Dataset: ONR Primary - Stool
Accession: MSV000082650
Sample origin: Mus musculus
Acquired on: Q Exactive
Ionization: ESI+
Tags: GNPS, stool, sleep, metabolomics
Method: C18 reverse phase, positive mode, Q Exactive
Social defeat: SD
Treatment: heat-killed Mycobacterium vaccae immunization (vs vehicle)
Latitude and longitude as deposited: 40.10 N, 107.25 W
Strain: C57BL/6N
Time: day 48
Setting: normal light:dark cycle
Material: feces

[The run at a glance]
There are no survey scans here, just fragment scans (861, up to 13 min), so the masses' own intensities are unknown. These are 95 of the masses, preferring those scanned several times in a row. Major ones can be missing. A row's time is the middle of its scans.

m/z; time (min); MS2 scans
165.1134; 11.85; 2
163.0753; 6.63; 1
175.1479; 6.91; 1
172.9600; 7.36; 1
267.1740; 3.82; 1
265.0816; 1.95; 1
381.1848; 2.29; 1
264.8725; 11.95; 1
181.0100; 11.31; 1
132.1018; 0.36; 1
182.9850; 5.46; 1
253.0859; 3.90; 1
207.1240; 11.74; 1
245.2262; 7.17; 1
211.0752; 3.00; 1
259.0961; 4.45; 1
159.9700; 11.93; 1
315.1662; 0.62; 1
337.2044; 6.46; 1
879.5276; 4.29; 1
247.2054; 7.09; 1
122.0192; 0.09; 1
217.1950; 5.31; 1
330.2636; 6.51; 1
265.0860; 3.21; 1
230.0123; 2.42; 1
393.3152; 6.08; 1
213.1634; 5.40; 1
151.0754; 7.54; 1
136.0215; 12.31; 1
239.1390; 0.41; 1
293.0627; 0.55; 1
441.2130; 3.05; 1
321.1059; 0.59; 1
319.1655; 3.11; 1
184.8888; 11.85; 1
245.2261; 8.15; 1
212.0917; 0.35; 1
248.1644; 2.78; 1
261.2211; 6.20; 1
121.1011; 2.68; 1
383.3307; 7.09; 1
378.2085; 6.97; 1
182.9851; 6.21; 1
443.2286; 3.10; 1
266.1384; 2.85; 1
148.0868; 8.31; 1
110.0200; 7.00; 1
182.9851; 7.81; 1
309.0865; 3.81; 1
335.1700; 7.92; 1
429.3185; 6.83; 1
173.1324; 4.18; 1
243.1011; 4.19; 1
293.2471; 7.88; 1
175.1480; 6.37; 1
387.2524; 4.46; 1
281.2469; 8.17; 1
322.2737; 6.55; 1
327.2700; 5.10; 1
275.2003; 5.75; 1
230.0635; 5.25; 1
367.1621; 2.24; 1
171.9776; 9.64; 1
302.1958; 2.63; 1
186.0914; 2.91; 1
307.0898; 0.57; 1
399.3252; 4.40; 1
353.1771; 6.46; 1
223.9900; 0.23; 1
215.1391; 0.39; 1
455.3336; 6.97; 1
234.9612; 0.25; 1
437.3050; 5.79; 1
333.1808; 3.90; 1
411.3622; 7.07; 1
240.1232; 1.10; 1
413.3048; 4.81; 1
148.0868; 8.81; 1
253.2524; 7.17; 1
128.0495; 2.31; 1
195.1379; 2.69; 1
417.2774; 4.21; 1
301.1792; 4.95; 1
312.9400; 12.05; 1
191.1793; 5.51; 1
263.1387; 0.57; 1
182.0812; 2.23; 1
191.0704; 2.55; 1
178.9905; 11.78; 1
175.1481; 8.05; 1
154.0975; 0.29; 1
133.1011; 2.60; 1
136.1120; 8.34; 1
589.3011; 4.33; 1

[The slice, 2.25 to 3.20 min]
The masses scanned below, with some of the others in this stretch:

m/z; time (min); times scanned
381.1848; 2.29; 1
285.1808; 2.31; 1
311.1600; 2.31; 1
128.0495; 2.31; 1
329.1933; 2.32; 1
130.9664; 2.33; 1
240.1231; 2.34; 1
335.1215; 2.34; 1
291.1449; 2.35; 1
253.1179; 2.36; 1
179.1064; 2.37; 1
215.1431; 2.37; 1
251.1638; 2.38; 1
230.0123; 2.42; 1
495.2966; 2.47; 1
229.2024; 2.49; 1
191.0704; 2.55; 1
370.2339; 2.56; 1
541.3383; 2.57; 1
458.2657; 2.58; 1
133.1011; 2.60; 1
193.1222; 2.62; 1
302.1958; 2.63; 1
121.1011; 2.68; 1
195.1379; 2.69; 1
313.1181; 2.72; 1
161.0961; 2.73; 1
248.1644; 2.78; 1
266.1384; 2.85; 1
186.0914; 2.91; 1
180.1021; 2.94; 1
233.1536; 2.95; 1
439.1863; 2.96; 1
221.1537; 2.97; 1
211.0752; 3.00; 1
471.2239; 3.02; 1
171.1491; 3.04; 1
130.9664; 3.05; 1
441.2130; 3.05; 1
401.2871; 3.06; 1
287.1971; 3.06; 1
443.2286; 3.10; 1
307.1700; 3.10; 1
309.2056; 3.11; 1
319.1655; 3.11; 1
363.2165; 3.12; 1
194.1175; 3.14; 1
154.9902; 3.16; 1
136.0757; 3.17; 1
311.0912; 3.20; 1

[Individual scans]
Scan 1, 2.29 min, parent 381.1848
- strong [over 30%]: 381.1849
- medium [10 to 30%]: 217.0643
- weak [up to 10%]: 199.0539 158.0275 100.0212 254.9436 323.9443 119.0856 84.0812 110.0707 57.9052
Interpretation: Small ions: 119.0856 C9H11+, 110.0707 C5H8N3+, 84.0812 C5H10N+. Often a marker: 110.0707 (histidine immonium), 84.0812 (lysine or pipecolate immonium); isomers are possible. Formula candidates: C19H29N2O4S+, score 0.16. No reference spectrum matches.

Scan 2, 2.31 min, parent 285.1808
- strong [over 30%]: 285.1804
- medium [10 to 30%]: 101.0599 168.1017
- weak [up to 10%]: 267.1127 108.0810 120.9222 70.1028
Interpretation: Composition C14H25N2O4+; not identified further. A better scan would help confirm this. Estimated probability 0.93.
Assigned peaks:
- 101.0599 C5H9O2+
- 108.0810 C7H10N+
- 168.1017 C9H14NO2+
- 285.1804 C14H25N2O4+ precursor

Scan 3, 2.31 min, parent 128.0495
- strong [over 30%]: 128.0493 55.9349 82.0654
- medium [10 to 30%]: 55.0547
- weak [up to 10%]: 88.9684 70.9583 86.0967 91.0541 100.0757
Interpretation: Composition C9H6N+; not identified further. This ion alone may not settle the call.

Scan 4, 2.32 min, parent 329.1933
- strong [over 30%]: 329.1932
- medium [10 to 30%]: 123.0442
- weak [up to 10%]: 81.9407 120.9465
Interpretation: Tentatively CCCCCCCCCOC1OC(CO)C(O)C(O)C1O or a related isomer (C15H30O6, [M+Na]+). Estimated probability 0.53.
Assigned peaks:
- 123.0442 C7H7O2+
- 329.1932 C15H30NaO6+ precursor

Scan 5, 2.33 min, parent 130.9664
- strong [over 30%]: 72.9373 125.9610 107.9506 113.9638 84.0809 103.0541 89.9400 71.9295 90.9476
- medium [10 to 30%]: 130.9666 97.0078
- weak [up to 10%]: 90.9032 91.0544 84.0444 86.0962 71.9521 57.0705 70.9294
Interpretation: Likely inorganic or metal-containing ion. Estimated probability 0.80.

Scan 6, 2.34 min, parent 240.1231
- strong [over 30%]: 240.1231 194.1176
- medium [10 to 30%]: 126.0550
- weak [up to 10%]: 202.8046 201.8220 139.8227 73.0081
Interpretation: C12H18NO4+; most likely C12H17NO4 as [M+H]+. No structure assigned. Estimated probability 0.80. Likely class: Carboxylic acids and derivatives.
Structure candidates for C12H17NO4 [M+H]+, most likely first:
- CCC(C(=O)O)N1C(=O)C2CCCCC2C1=O (0.24)
- none of these (0.76)
Assigned peaks:
- 126.0550 C6H8NO2+
- 194.1176 C11H16NO2+
- 240.1231 C12H18NO4+ precursor

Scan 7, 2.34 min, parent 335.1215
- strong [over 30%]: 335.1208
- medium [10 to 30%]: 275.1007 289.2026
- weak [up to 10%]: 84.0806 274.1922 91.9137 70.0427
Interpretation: Likely metal adduct ion. Estimated probability 0.67.

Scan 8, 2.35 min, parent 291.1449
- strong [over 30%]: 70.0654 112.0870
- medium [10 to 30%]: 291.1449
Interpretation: Best ion formula, uncertain: C14H19N4O3+. A better scan would help confirm this. Estimated probability 0.70.
Assigned peaks:
- 70.0654 C4H8N+
- 112.0870 C5H10N3+
- 291.1449 C14H19N4O3+ precursor

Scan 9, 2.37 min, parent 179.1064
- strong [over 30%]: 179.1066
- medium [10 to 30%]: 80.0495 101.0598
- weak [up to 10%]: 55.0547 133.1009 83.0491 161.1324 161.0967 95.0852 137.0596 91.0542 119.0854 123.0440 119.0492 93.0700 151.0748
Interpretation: Composition C11H15O2+; not identified further. Estimated probability 0.99.
Assigned peaks:
- 55.0547 C4H7+
- 83.0491 C5H7O+
- 91.0542 C7H7+
- 93.0700 C7H9+
- 95.0852 C7H11+
- 101.0598 C5H9O2+
- 119.0492 C8H7O+
- 119.0854 C9H11+
- 123.0440 C7H7O2+
- 133.1009 C10H13+
- 137.0596 C8H9O2+
- 151.0748 C9H11O2+
- 161.0967 C11H13O+
- 179.1066 C11H15O2+ precursor

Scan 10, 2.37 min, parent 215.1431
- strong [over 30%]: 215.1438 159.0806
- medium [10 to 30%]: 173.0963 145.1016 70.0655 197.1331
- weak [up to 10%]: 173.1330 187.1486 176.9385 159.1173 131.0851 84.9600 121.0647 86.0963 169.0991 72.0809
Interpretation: Mass differences fit H2O to 197.1331, C2H2O to 173.1330, C3H6 to 173.0963, C4H8 to 159.0806. Small ions: 173.1330 C13H17+, 159.1173 C12H15+, 145.1016 C11H13+, 131.0851 C10H11+, 121.0647 C8H9O+. No confident formula. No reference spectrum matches.

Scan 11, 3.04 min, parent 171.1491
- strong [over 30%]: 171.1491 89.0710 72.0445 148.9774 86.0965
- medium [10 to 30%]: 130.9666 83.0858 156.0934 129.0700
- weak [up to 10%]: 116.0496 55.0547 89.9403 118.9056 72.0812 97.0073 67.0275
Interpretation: Tentatively 3-Cyclohexyl-1,1-dimethylurea, CN(C)C(=O)NC1CCCCC1 or a related isomer (C9H18N2O, [M+H]+). Estimated probability 0.61.
Structure candidates for C9H18N2O [M+H]+, most likely first:
- 3-Cyclohexyl-1,1-dimethylurea, CN(C)C(=O)NC1CCCCC1 (0.44)
- none of these (0.56)
Assigned peaks:
- 55.0547 C4H7+
- 72.0445 C3H6NO+
- 72.0812 C4H10N+
- 83.0858 C6H11+
- 86.0965 C5H12N+
- 89.0710 C3H9N2O+
- 171.1491 C9H19N2O+ precursor

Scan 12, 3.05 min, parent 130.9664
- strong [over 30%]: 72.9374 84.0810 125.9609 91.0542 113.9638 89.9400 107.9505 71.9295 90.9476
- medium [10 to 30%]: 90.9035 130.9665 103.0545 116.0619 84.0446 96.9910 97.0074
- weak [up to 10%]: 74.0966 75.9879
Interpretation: Likely inorganic or metal-containing ion. Estimated probability 0.80.

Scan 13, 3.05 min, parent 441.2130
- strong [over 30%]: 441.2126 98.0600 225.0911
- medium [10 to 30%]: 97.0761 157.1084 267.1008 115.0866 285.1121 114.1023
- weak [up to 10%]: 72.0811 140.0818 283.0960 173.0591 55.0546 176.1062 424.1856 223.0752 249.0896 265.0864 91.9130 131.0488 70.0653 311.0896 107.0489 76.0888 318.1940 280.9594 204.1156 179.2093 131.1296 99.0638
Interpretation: C23H29N4O5+; most likely C23H28N4O5 as [M+H]+. No structure assigned. Estimated probability 0.76.
Structure candidates for C23H28N4O5 [M+H]+, most likely first:
- N=C(N)NCCCCNC(=O)C1c2cc(CCC(=O)O)ccc2OC1c1ccc(O)cc1 (in silico) (0.13)
- N=C(N)NCCCCNC(=O)C1C(c2ccc(O)cc2)C(C(=O)O)C1c1ccc(O)cc1 (in silico) (0.03)
- none of these (0.84)
Assigned peaks:
- 55.0546 C4H7+
- 72.0811 C4H10N+
- 97.0761 C5H9N2+
- 98.0600 C5H8NO+
- 114.1023 C5H12N3+
- 115.0866 C5H11N2O+
- 140.0818 C6H10N3O+
- 157.1084 C6H13N4O+
- 173.0591 C11H9O2+
- 176.1062 C11H14NO+
- 225.0911 C15H13O2+
- 267.1008 C17H15O3+
- 283.0960 C17H15O4+
- 285.1121 C17H17O4+
- 441.2126 C23H29N4O5+ precursor

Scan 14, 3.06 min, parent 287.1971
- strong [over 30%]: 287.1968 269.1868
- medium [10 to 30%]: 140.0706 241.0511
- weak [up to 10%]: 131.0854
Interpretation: Best ion formula, uncertain: C14H27N2O4+. A better scan would help confirm this. Estimated probability 0.87.
Assigned peaks:
- 131.0854 C10H11+
- 140.0706 C7H10NO2+
- 269.1868 C14H25N2O3+
- 287.1968 C14H27N2O4+ precursor

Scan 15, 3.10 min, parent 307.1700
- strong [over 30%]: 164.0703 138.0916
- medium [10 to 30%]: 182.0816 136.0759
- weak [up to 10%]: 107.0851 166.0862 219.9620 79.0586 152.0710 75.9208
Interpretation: Small ions: 107.0851 C8H11+. No confident formula. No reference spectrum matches.

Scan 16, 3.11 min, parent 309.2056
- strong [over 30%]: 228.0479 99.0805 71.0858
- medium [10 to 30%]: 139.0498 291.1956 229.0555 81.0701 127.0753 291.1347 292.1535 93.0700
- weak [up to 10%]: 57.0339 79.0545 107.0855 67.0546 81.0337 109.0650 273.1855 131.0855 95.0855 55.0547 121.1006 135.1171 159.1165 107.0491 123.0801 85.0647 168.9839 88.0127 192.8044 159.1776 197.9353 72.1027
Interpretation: Best ion formula, uncertain: C18H29O4+.

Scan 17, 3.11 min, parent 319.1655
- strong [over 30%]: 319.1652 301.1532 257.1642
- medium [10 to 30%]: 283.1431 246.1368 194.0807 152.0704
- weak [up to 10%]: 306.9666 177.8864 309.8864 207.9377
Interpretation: Best ion formula, uncertain: C17H23N2O4+.

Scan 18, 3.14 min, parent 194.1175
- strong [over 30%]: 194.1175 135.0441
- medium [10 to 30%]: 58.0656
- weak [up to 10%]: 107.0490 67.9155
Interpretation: Tentatively (4-carboxyphenyl)methyl-trimethylazanium, C[N+](C)(C)Cc1ccc(C(=O)O)cc1 (C11H16NO2, [M]+). Estimated probability 0.58.
Structure candidates for C11H16NO2 [M]+, most likely first:
- (4-carboxyphenyl)methyl-trimethylazanium, C[N+](C)(C)Cc1ccc(C(=O)O)cc1 (0.58)
- (3-carboxyphenyl)methyl-trimethylazanium, C[N+](C)(C)Cc1cccc(C(=O)O)c1 (0.06)
- none of these (0.36)
Assigned peaks:
- 58.0656 C3H8N+
- 107.0490 C7H7O+
- 135.0441 C8H7O2+
- 194.1175 C11H16NO2+ precursor

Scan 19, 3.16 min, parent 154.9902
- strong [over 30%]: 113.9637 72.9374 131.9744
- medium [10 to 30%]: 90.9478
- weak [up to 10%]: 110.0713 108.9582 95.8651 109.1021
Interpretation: Likely inorganic or metal-containing ion. Estimated probability 0.80.

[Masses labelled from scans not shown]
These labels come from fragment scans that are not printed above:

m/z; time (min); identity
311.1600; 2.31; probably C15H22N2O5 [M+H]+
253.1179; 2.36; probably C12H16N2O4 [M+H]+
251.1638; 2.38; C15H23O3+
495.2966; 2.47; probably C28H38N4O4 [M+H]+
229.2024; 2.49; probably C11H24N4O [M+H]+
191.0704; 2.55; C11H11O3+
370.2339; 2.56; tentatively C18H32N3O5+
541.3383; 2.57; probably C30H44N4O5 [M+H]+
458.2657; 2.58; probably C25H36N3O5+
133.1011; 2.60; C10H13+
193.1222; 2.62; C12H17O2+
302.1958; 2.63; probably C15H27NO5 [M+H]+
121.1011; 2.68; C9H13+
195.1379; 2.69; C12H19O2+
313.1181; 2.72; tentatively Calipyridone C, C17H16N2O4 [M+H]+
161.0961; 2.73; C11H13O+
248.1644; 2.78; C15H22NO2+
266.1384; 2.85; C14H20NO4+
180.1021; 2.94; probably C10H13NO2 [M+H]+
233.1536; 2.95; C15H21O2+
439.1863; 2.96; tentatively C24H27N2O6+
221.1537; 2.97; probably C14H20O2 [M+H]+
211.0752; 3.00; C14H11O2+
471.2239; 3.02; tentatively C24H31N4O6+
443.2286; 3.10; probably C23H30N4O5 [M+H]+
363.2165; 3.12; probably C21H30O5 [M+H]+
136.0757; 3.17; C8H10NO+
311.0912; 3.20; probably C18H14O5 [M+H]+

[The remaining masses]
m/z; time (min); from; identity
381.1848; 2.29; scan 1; unknown
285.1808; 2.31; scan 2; probably C14H25N2O4+
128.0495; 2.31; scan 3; probably C9H6N+
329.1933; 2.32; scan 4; tentatively CCCCCCCCCOC1OC(CO)C(O)C(O)C1O or an isomer, C15H30O6 [M+Na]+, usually a lab contaminant
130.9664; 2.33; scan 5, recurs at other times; probably an inorganic or metal-containing ion (perhaps background, or a peak's tail)
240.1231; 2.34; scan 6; probably C12H17NO4 [M+H]+
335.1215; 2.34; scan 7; probably a metal adduct ion
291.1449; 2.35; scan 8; tentatively C14H19N4O3+
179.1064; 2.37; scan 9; C11H15O2+
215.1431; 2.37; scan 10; unknown
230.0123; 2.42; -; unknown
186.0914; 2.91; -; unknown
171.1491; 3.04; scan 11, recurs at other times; tentatively 3-Cyclohexyl-1,1-dimethylurea or an isomer, C9H18N2O [M+H]+ (perhaps background, or a peak's tail)
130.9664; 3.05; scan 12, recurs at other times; probably an inorganic or metal-containing ion (perhaps background, or a peak's tail)
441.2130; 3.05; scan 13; probably C23H28N4O5 [M+H]+
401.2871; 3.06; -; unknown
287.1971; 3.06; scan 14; tentatively C14H27N2O4+
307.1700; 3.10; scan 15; unknown
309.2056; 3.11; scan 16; tentatively C18H29O4+
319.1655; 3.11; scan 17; tentatively C17H23N2O4+
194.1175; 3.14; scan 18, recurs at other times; tentatively (4-carboxyphenyl)methyl-trimethylazanium, C11H16NO2 [M]+, usually a lab contaminant (perhaps background, or a peak's tail)
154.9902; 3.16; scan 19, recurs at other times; probably an inorganic or metal-containing ion (perhaps background, or a peak's tail)